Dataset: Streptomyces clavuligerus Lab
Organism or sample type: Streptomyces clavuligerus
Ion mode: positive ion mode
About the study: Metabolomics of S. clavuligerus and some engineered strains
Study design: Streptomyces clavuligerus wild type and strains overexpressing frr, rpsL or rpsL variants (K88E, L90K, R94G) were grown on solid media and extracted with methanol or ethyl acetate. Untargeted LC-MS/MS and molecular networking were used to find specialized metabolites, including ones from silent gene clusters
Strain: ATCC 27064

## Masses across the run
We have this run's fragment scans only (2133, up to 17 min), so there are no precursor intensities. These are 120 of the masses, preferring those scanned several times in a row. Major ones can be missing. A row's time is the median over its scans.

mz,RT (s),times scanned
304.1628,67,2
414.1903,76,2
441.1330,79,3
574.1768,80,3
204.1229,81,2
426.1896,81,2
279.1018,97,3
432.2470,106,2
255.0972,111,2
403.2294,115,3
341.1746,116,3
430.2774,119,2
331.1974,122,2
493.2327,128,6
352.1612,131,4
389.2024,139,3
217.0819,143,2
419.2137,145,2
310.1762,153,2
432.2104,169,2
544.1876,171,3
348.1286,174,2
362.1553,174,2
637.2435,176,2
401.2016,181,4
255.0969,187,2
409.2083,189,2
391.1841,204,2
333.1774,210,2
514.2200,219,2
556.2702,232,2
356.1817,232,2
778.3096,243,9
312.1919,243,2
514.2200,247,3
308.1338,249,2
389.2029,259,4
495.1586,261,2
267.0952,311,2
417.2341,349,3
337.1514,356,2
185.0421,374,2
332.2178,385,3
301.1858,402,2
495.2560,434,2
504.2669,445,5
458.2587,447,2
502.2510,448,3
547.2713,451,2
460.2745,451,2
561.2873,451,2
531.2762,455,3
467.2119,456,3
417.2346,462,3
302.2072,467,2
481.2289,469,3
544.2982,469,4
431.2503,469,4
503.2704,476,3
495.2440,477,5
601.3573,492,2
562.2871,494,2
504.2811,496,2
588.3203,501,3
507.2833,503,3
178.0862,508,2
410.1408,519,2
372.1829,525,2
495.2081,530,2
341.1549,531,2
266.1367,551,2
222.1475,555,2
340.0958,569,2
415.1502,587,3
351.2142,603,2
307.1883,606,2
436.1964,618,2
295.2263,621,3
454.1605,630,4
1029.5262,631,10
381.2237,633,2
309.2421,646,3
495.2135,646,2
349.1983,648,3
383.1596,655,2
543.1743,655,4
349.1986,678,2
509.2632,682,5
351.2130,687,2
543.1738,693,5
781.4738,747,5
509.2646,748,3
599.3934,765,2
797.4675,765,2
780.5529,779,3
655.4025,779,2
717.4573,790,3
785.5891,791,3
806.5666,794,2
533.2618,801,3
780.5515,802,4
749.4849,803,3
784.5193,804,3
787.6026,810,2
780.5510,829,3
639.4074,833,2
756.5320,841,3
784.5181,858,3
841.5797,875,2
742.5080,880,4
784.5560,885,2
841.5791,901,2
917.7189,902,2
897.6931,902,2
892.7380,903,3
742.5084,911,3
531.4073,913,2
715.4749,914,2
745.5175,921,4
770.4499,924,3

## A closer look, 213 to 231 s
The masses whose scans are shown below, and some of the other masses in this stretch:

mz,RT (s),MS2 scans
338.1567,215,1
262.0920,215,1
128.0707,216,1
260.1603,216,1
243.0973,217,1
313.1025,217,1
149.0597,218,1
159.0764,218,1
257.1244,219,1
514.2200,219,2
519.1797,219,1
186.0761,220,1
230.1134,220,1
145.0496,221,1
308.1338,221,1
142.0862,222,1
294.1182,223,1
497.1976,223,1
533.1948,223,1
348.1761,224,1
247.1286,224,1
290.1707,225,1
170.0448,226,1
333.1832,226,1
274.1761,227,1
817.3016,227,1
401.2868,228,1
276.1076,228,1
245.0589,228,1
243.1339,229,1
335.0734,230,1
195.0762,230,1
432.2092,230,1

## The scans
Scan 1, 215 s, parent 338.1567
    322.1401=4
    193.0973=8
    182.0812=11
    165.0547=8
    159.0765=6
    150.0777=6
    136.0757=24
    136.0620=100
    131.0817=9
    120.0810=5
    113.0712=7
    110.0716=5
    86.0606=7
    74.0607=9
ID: C13H20N7O4+; most likely C13H19N7O4 as [M+H]+. No structure assigned. This scan alone may not settle the call.
Peaks: 74.0607 = C3H8NO+; 86.0606 = C4H8NO+; 110.0716 = C5H8N3+; 113.0712 = C5H9N2O+; 120.0810 = C8H10N+; 131.0817 = C5H11N2O2+; 136.0620 = C5H6N5+; 136.0757 = C8H10NO+; 150.0777 = C6H8N5+; 159.0765 = C6H11N2O3+; 182.0812 = C9H12NO3+; 193.0973 = C10H13N2O2+

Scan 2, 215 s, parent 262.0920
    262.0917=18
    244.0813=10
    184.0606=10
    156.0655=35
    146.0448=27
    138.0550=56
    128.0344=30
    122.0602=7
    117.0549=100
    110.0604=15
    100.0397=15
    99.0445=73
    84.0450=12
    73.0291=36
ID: Ion formula C10H16NO7+; adduct and structure open.
Peaks: 73.0291 = C3H5O2+; 84.0450 = C4H6NO+; 99.0445 = C5H7O2+; 100.0397 = C4H6NO2+; 110.0604 = C6H8NO+; 117.0549 = C5H9O3+; 122.0602 = C7H8NO+; 128.0344 = C5H6NO3+; 138.0550 = C7H8NO2+; 146.0448 = C5H8NO4+; 156.0655 = C7H10NO3+; 184.0606 = C8H10NO4+; 244.0813 = C10H14NO6+; 262.0917 = precursor

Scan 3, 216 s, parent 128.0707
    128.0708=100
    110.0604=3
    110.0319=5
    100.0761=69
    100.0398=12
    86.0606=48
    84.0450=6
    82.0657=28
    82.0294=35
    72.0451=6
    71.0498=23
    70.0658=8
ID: Ion formula C6H10NO2+; adduct and structure open.
Peaks: 70.0658 = C4H8N+; 71.0498 = C4H7O+; 72.0451 = C3H6NO+; 82.0294 = C4H4NO+; 82.0657 = C5H8N+; 84.0450 = C4H6NO+; 86.0606 = C4H8NO+; 100.0398 = C4H6NO2+; 100.0761 = C5H10NO+; 110.0604 = C6H8NO+; 128.0708 = precursor

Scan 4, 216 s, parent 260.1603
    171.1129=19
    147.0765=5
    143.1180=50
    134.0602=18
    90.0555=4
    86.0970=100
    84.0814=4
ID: C11H22N3O4+; most likely C11H21N3O4 as [M+H]+. No structure assigned.
Candidates for C11H21N3O4 [M+H]+, with the chance of each: Gly-Ile-Ala, CCC(C)C(NC(=O)CN)C(=O)NC(C)C(=O)O (0.22); Gly-Leu-Ala, CC(C)CC(NC(=O)CN)C(=O)NC(C)C(=O)O (0.06); Gly-Ala-Ile, CCC(C)C(NC(=O)C(C)NC(=O)CN)C(=O)O (0.05); something else (0.67)
Peaks: 86.0970 = C5H12N+; 134.0602 = C8H8NO+; 143.1180 = C7H15N2O+; 147.0765 = C5H11N2O3+; 171.1129 = C8H15N2O2+

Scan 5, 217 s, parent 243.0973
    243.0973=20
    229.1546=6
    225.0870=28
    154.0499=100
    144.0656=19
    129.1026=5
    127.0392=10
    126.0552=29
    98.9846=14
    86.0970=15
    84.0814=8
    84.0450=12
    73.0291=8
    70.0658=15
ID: Ion formula C10H15N2O5+; adduct and structure open.
Candidates for C10H16N2O6 [M+H-H2O]+, with the chance of each: O=C(O)CCNC(=O)CCC(=O)NCCC(=O)O (0.21); something else (0.79)
Peaks: 70.0658 = C4H8N+; 73.0291 = C3H5O2+; 84.0450 = C4H6NO+; 84.0814 = C5H10N+; 86.0970 = C5H12N+; 126.0552 = C6H8NO2+; 127.0392 = C6H7O3+; 129.1026 = C6H13N2O+; 144.0656 = C6H10NO3+; 154.0499 = C7H8NO3+; 225.0870 = C10H13N2O4+; 243.0973 = precursor

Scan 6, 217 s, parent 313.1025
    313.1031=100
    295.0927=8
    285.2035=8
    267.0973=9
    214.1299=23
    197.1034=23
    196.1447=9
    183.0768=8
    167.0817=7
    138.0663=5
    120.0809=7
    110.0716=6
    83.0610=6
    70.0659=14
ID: Mass differences fit H2O to 295.0927, CH2O2 to 267.0973. By mass alone: 167.0817 C8H11N2O2+, 138.0663 C6H8N3O+, 120.0809 C8H10N+, 110.0716 C5H8N3+, 83.0610 C4H7N2+. Possible markers: 120.0809 (phenylalanine immonium), 110.0716 (histidine immonium). No formula scored well. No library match.

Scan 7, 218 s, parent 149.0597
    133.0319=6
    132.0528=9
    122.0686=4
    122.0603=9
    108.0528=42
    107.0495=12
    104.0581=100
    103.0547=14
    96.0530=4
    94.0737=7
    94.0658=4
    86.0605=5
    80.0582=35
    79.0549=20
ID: C9H9O2+; most likely C9H8O2 as [M+H]+. No structure assigned. Some main peaks are unassigned, so the spectrum may be mixed.

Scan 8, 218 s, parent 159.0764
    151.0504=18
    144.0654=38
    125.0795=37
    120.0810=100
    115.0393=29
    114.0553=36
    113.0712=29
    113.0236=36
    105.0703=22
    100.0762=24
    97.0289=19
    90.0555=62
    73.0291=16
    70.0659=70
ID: Best ion formula, uncertain: C6H11N2O3+.
Peaks: 70.0659 = C4H8N+; 73.0291 = C3H5O2+; 90.0555 = C3H8NO2+; 97.0289 = C5H5O2+; 100.0762 = C5H10NO+; 113.0236 = C5H5O3+; 113.0712 = C5H9N2O+; 114.0553 = C5H8NO2+; 115.0393 = C5H7O3+

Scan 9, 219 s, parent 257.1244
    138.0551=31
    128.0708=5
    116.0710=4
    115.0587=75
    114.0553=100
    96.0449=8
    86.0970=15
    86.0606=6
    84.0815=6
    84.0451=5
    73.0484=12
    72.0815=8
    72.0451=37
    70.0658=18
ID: Best ion formula, uncertain: C10H17N4O4+.
Peaks: 70.0658 = C4H8N+; 72.0451 = C3H6NO+; 72.0815 = C4H10N+; 84.0451 = C4H6NO+; 84.0815 = C5H10N+; 86.0606 = C4H8NO+; 86.0970 = C5H12N+; 96.0449 = C5H6NO+; 114.0553 = C5H8NO2+; 116.0710 = C5H10NO2+; 128.0708 = C6H10NO2+; 138.0551 = C7H8NO2+

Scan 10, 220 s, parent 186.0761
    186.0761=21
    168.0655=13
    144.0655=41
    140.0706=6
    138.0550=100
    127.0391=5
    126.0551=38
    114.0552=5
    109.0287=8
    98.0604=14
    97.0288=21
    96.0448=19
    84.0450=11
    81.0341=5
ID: Ion formula C8H12NO4+; adduct and structure open. Likely class: Organooxygen compounds.
Peaks: 81.0341 = C5H5O+; 84.0450 = C4H6NO+; 96.0448 = C5H6NO+; 97.0288 = C5H5O2+; 98.0604 = C5H8NO+; 109.0287 = C6H5O2+; 114.0552 = C5H8NO2+; 126.0551 = C6H8NO2+; 127.0391 = C6H7O3+; 138.0550 = C7H8NO2+; 140.0706 = C7H10NO2+; 144.0655 = C6H10NO3+; 168.0655 = C8H10NO3+; 186.0761 = precursor

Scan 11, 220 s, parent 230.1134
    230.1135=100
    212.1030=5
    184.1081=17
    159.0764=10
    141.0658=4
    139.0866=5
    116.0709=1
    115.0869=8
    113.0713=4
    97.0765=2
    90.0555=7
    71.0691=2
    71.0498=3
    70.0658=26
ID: Ion formula C9H16N3O4+; adduct and structure open.
Peaks: 70.0658 = C4H8N+; 71.0498 = C4H7O+; 90.0555 = C3H8NO2+; 97.0765 = C5H9N2+; 113.0713 = C5H9N2O+; 115.0869 = C5H11N2O+; 116.0709 = C5H10NO2+; 139.0866 = C7H11N2O+; 141.0658 = C6H9N2O2+; 159.0764 = C6H11N2O3+; 184.1081 = C8H14N3O2+; 212.1030 = C9H14N3O3+; 230.1135 = precursor

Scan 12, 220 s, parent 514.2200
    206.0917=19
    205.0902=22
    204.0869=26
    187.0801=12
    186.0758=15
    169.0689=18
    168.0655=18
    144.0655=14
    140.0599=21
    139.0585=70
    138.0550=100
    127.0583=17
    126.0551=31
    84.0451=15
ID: By mass alone: 168.0655 C8H10NO3+, 144.0655 C6H10NO3+, 138.0550 C7H8NO2+, 126.0551 C6H8NO2+, 84.0451 C4H6NO+. Possible markers: 84.0451 (glutamate or glutamine fragment). No formula scored well. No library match.

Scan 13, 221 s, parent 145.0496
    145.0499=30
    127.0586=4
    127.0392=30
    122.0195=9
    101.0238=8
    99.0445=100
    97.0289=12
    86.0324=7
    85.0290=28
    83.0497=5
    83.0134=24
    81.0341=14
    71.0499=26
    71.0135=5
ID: Ion formula C6H9O4+; adduct and structure open.
Peaks: 71.0135 = C3H3O2+; 71.0499 = C4H7O+; 81.0341 = C5H5O+; 83.0134 = C4H3O2+; 83.0497 = C5H7O+; 85.0290 = C4H5O2+; 97.0289 = C5H5O2+; 99.0445 = C5H7O2+; 101.0238 = C4H5O3+; 127.0392 = C6H7O3+; 145.0499 = precursor

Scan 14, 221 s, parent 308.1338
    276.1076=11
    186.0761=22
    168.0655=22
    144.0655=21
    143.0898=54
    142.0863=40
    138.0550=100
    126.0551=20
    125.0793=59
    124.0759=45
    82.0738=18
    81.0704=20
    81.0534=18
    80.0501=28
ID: C12H22NO8+; most likely C12H21NO8 as [M+H]+. No structure assigned.
Peaks: 80.0501 = C5H6N+; 81.0704 = C6H9+; 124.0759 = C7H10NO+; 126.0551 = C6H8NO2+; 138.0550 = C7H8NO2+; 142.0863 = C7H12NO2+; 144.0655 = C6H10NO3+; 168.0655 = C8H10NO3+; 186.0761 = C8H12NO4+; 276.1076 = C11H18NO7+

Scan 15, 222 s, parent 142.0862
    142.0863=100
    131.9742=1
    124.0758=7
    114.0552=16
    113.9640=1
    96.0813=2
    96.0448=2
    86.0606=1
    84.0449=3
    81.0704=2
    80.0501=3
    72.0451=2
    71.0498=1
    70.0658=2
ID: Ion formula C7H12NO2+; adduct and structure open.
Peaks: 70.0658 = C4H8N+; 71.0498 = C4H7O+; 72.0451 = C3H6NO+; 80.0501 = C5H6N+; 81.0704 = C6H9+; 84.0449 = C4H6NO+; 86.0606 = C4H8NO+; 96.0448 = C5H6NO+; 96.0813 = C6H10N+; 114.0552 = C5H8NO2+; 124.0758 = C7H10NO+; 142.0863 = precursor

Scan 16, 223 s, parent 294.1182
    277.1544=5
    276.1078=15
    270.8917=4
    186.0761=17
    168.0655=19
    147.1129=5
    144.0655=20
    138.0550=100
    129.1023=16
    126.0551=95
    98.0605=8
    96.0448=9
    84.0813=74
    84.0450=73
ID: Likely N-Acetylmuramic Acid, CC(=O)NC1C(O)OC(CO)C(O)C1OC(C)C(=O)O or a close isomer (C11H19NO8, [M+H]+).
Candidates for C11H19NO8 [M+H]+, with the chance of each: N-Acetylmuramic Acid, CC(=O)NC1C(O)OC(CO)C(O)C1OC(C)C(=O)O (0.61); something else (0.39)
Peaks: 84.0450 = C4H6NO+; 84.0813 = C5H10N+; 96.0448 = C5H6NO+; 98.0605 = C5H8NO+; 126.0551 = C6H8NO2+; 138.0550 = C7H8NO2+; 144.0655 = C6H10NO3+; 168.0655 = C8H10NO3+; 186.0761 = C8H12NO4+; 276.1078 = C11H18NO7+

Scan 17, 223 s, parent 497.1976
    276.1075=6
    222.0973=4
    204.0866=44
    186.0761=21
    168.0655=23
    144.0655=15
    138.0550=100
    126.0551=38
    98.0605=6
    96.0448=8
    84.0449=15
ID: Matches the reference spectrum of (NAG)(NAM)-None. Formula C19H32N2O13, ion [M+H]+, structure CC(=O)NC1C(OC2C(CO)OC(O)C(NC(C)=O)C2OC(C)C(=O)O)OC(CO)C(O)C1O.
Peaks: 84.0449 = C4H6NO+; 98.0605 = C5H8NO+; 126.0551 = C6H8NO2+; 138.0550 = C7H8NO2+; 144.0655 = C6H10NO3+; 168.0655 = C8H10NO3+; 186.0761 = C8H12NO4+; 204.0866 = C8H14NO5+ HexNAc oxonium; 276.1075 = C11H18NO7+ (*C1C(CO)OC(O)C(NC(C)=O)C1OC(C)C(=O)O)

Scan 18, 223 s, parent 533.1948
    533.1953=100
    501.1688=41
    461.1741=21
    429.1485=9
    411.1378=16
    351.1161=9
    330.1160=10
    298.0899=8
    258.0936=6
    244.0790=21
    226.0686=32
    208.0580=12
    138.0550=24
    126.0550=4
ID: C20H34N2NaO13+; most likely C20H34N2O13 as [M+Na]+. No structure assigned.
Candidates for C20H34N2O13 [M+Na]+, with the chance of each: COC1OC(CO)C(OC2OC(CO)C(O)C(O)C2NC(C)=O)C(OC(C)C(=O)O)C1NC(C)=O (in silico) (0.18); something else (0.82)
Peaks: 126.0550 = C6H8NO2+; 138.0550 = C7H8NO2+; 208.0580 = C8H11NNaO4+; 226.0686 = C8H13NNaO5+; 244.0790 = C8H15NNaO6+; 298.0899 = C11H17NNaO7+; 330.1160 = C12H21NNaO8+; 351.1161 = C14H20N2NaO7+; 411.1378 = C16H24N2NaO9+; 429.1485 = C16H26N2NaO10+; 461.1741 = C17H30N2NaO11+; 501.1688 = C19H30N2NaO12+; 533.1953 = precursor

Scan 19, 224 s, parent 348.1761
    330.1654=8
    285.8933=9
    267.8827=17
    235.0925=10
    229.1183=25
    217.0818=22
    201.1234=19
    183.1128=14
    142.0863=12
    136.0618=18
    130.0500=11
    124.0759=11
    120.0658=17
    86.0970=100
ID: Tentatively Ile-Asp-Thr, CCC(C)C(N)C(=O)NC(CC(=O)O)C(=O)NC(C(=O)O)C(C)O or a related isomer (C14H25N3O7, [M+H]+).
Candidates for C14H25N3O7 [M+H]+, with the chance of each: Ile-Asp-Thr, CCC(C)C(N)C(=O)NC(CC(=O)O)C(=O)NC(C(=O)O)C(C)O (0.35); Leu-Asp-Thr, CC(C)CC(N)C(=O)NC(CC(=O)O)C(=O)NC(C(=O)O)C(C)O (0.05); something else (0.60)
Peaks: 86.0970 = C5H12N+; 120.0658 = C4H10NO3+; 124.0759 = C7H10NO+; 130.0500 = C5H8NO3+; 142.0863 = C7H12NO2+; 183.1128 = C9H15N2O2+; 201.1234 = C9H17N2O3+; 217.0818 = C8H13N2O5+; 229.1183 = C10H17N2O4+; 235.0925 = C8H15N2O6+

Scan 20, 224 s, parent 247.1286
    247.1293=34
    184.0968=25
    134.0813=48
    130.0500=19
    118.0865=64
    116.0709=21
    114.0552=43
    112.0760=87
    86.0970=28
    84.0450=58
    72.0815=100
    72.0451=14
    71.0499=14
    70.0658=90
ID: C10H19N2O5+; most likely C10H18N2O5 as [M+H]+. No structure assigned.
Candidates for C10H18N2O5 [M+H]+, with the chance of each: gamma-glutamylvaline, CC(C)C(NC(=O)CCC(N)C(=O)O)C(=O)O (0.23); 2-amino-5-[[(1S)-1-carboxybutyl]amino]-5-oxopentanoic acid, CCCC(NC(=O)CCC(N)C(=O)O)C(=O)O (0.17); something else (0.60)
Peaks: 70.0658 = C4H8N+; 71.0499 = C4H7O+; 72.0451 = C3H6NO+; 72.0815 = C4H10N+; 84.0450 = C4H6NO+; 86.0970 = C5H12N+; 112.0760 = C6H10NO+; 114.0552 = C5H8NO2+; 116.0709 = C5H10NO2+; 118.0865 = C5H12NO2+; 130.0500 = C5H8NO3+; 134.0813 = C5H12NO3+; 184.0968 = C9H14NO3+; 247.1293 = precursor

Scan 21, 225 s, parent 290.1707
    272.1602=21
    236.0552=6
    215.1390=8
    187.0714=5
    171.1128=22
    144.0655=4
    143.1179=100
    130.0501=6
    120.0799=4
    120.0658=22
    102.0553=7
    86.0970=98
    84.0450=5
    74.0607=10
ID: C12H24N3O5+; most likely C12H23N3O5 as [M+H]+. No structure assigned. Likely class: Carboxylic acids and derivatives.
Candidates for C12H23N3O5 [M+H]+, with the chance of each: Leu-Ser-Ala, CC(C)CC(N)C(=O)NC(CO)C(=O)NC(C)C(=O)O (0.08); Ser-Leu-Ala, CC(C)CC(NC(=O)C(N)CO)C(=O)NC(C)C(=O)O (0.07); Gly-Leu-Thr, CC(C)CC(NC(=O)CN)C(=O)NC(C(=O)O)C(C)O (0.06); something else (0.79)
Peaks: 74.0607 = C3H8NO+; 84.0450 = C4H6NO+; 86.0970 = C5H12N+; 102.0553 = C4H8NO2+; 120.0658 = C4H10NO3+; 130.0501 = C5H8NO3+; 143.1179 = C7H15N2O+; 144.0655 = C6H10NO3+; 171.1128 = C8H15N2O2+; 187.0714 = C7H11N2O4+; 215.1390 = C10H19N2O3+; 272.1602 = C12H22N3O4+

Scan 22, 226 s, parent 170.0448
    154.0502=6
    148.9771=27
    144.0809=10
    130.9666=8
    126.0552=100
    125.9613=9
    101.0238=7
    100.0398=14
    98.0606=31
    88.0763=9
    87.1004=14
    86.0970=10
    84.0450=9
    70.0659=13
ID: Ion formula C7H8NO4+; adduct and structure open.
Peaks: 70.0659 = C4H8N+; 84.0450 = C4H6NO+; 98.0606 = C5H8NO+; 100.0398 = C4H6NO2+; 101.0238 = C4H5O3+; 126.0552 = C6H8NO2+

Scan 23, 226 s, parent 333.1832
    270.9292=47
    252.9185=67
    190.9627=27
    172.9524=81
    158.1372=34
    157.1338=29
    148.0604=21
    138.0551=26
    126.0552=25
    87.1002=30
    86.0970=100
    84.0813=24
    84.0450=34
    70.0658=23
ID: By mass alone: 157.1338 C8H17N2O+, 126.0552 C6H8NO2+, 86.0970 C5H12N+, 84.0813 C5H10N+, 84.0450 C4H6NO+. Possible markers: 86.0970 (leucine or isoleucine immonium), 84.0813 (lysine or pipecolate immonium), 84.0450 (glutamate or glutamine fragment). No formula scored well. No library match.

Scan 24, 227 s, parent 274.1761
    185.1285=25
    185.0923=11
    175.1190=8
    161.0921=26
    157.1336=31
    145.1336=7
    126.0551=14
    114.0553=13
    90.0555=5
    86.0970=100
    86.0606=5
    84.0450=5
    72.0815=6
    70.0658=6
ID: C12H24N3O4+; most likely C12H23N3O4 as [M+H]+. No structure assigned.
Candidates for C12H23N3O4 [M+H]+, with the chance of each: Ile-Ala-Ala, CCC(C)C(N)C(=O)NC(C)C(=O)NC(C)C(=O)O (0.13); Leu-Ala-Ala, CC(C)CC(N)C(=O)NC(C)C(=O)NC(C)C(=O)O (0.07); Ala-Ile-Ala, CCC(C)C(NC(=O)C(C)N)C(=O)NC(C)C(=O)O (0.05); Ala-Leu-Ala, CC(C)CC(NC(=O)C(C)N)C(=O)NC(C)C(=O)O (0.03); something else (0.72)
Peaks: 70.0658 = C4H8N+; 72.0815 = C4H10N+; 84.0450 = C4H6NO+; 86.0606 = C4H8NO+; 86.0970 = C5H12N+; 90.0555 = C3H8NO2+; 114.0553 = C5H8NO2+; 126.0551 = C6H8NO2+; 145.1336 = C7H17N2O+; 157.1336 = C8H17N2O+; 161.0921 = C6H13N2O3+; 185.0923 = C8H13N2O3+; 185.1285 = C9H17N2O2+

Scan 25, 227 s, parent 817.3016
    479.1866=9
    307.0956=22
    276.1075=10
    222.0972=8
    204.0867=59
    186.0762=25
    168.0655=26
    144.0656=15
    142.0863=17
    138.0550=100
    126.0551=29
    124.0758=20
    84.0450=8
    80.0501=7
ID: Best ion formula, uncertain: C39H49N2O17+.
Peaks: 80.0501 = C5H6N+; 84.0450 = C4H6NO+; 124.0758 = C7H10NO+; 126.0551 = C6H8NO2+; 138.0550 = C7H8NO2+; 142.0863 = C7H12NO2+; 144.0656 = C6H10NO3+; 168.0655 = C8H10NO3+; 186.0762 = C8H12NO4+; 204.0867 = C8H14NO5+; 222.0972 = C8H16NO6+; 276.1075 = C11H18NO7+

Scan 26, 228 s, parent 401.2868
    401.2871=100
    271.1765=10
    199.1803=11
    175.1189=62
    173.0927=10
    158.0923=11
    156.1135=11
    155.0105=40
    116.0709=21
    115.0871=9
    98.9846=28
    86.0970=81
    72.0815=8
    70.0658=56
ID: Tentatively Ile-Arg-Leu, CCC(C)C(N)C(=O)NC(CCCN=C(N)N)C(=O)NC(CC(C)C)C(=O)O or a related isomer (C18H36N6O4, [M+H]+).
Peaks: 70.0658 = C4H8N+; 72.0815 = C4H10N+; 86.0970 = C5H12N+; 115.0871 = C5H11N2O+; 116.0709 = C5H10NO2+; 156.1135 = C7H14N3O+; 158.0923 = C6H12N3O2+; 173.0927 = C7H13N2O3+; 175.1189 = C6H15N4O2+; 199.1803 = C11H23N2O+; 271.1765 = C12H23N4O3+; 401.2871 = precursor

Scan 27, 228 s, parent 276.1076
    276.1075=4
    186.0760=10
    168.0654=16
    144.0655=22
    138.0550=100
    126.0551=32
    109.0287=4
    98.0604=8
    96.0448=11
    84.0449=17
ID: Ion formula C11H18NO7+; adduct and structure open.
Peaks: 84.0449 = C4H6NO+; 96.0448 = C5H6NO+; 98.0604 = C5H8NO+; 109.0287 = C6H5O2+; 126.0551 = C6H8NO2+; 138.0550 = C7H8NO2+; 144.0655 = C6H10NO3+; 168.0654 = C8H10NO3+; 186.0760 = C8H12NO4+; 276.1075 = precursor

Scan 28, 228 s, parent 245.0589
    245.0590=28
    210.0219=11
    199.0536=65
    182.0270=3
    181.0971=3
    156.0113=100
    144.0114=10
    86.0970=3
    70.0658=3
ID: C9H13N2O4S+; most likely C9H12N2O4S as [M+H]+. No structure assigned.
Peaks: 144.0114 = C5H6NO2S+; 156.0113 = C6H6NO2S+; 199.0536 = C8H11N2O2S+; 210.0219 = C9H8NO3S+; 245.0590 = precursor

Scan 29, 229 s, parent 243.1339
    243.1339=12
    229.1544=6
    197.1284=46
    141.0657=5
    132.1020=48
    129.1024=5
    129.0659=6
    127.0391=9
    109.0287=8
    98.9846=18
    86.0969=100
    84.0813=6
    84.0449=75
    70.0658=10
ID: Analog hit: Pyroglutamylvaline | CC(C)C(NC(=O)C1CCC(=O)N1)C(=O)O | [M+H]+ | delta +14.0157 | +CH2. Likely C11H18N2O4, observed as [M+H]+. Reads as one more CH2 (methylated form or homolog). Treat the relationship as a lead only.
Peaks: 70.0658 = C4H8N+; 84.0449 = C4H6NO+; 84.0813 = C5H10N+; 86.0969 = C5H12N+; 129.0659 = C5H9N2O2+; 132.1020 = C6H14NO2+; 197.1284 = C10H17N2O2+; 243.1339 = precursor

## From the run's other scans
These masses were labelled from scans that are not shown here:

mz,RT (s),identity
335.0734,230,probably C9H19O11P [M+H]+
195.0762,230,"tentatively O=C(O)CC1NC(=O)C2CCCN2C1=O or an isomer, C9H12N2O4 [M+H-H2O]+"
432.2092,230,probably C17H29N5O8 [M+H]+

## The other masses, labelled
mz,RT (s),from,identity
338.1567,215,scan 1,probably C13H19N7O4 [M+H]+
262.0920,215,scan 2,C10H16NO7+
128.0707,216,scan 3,C6H10NO2+
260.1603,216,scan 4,probably C11H21N3O4 [M+H]+
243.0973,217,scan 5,C10H15N2O5+
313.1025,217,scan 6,not assigned
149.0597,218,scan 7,probably C9H8O2 [M+H]+ (the spectrum may be mixed)
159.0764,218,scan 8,tentatively C6H11N2O3+
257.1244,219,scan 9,tentatively C10H17N4O4+
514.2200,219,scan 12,not assigned
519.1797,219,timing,probably [M+Na]+ of the molecule that gives 497.1976 (putatively (NAG)(NAM)-None)
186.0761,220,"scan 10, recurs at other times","C8H12NO4+ (perhaps background, or a peak's tail)"
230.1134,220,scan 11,C9H16N3O4+
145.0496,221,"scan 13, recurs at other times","C6H9O4+ (perhaps background, or a peak's tail)"
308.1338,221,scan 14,probably C12H21NO8 [M+H]+
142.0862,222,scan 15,C7H12NO2+
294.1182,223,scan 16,"likely N-Acetylmuramic Acid or an isomer, C11H19NO8 [M+H]+"
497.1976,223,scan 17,"putatively (NAG)(NAM)-None, C19H32N2O13 [M+H]+"
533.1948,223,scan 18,probably C20H34N2O13 [M+Na]+
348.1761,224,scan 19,"tentatively Ile-Asp-Thr or an isomer, C14H25N3O7 [M+H]+"
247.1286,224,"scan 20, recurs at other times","probably C10H18N2O5 [M+H]+ (perhaps background, or a peak's tail)"
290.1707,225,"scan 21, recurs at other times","probably C12H23N3O5 [M+H]+ (perhaps background, or a peak's tail)"
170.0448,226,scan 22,C7H8NO4+
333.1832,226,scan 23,not assigned
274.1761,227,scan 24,probably C12H23N3O4 [M+H]+
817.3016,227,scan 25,tentatively C39H49N2O17+
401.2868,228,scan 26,"tentatively Ile-Arg-Leu or an isomer, C18H36N6O4 [M+H]+"
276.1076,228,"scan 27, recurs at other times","C11H18NO7+ (perhaps background, or a peak's tail)"
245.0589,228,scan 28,probably C9H12N2O4S [M+H]+
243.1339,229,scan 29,probably C11H18N2O4 [M+H]+

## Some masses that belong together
- At 223 s, 2 masses probably come from one molecule, putatively (NAG)(NAM)-None (C19H32N2O13): 497.1976 [M+H]+ and 519.1797 [M+Na]+.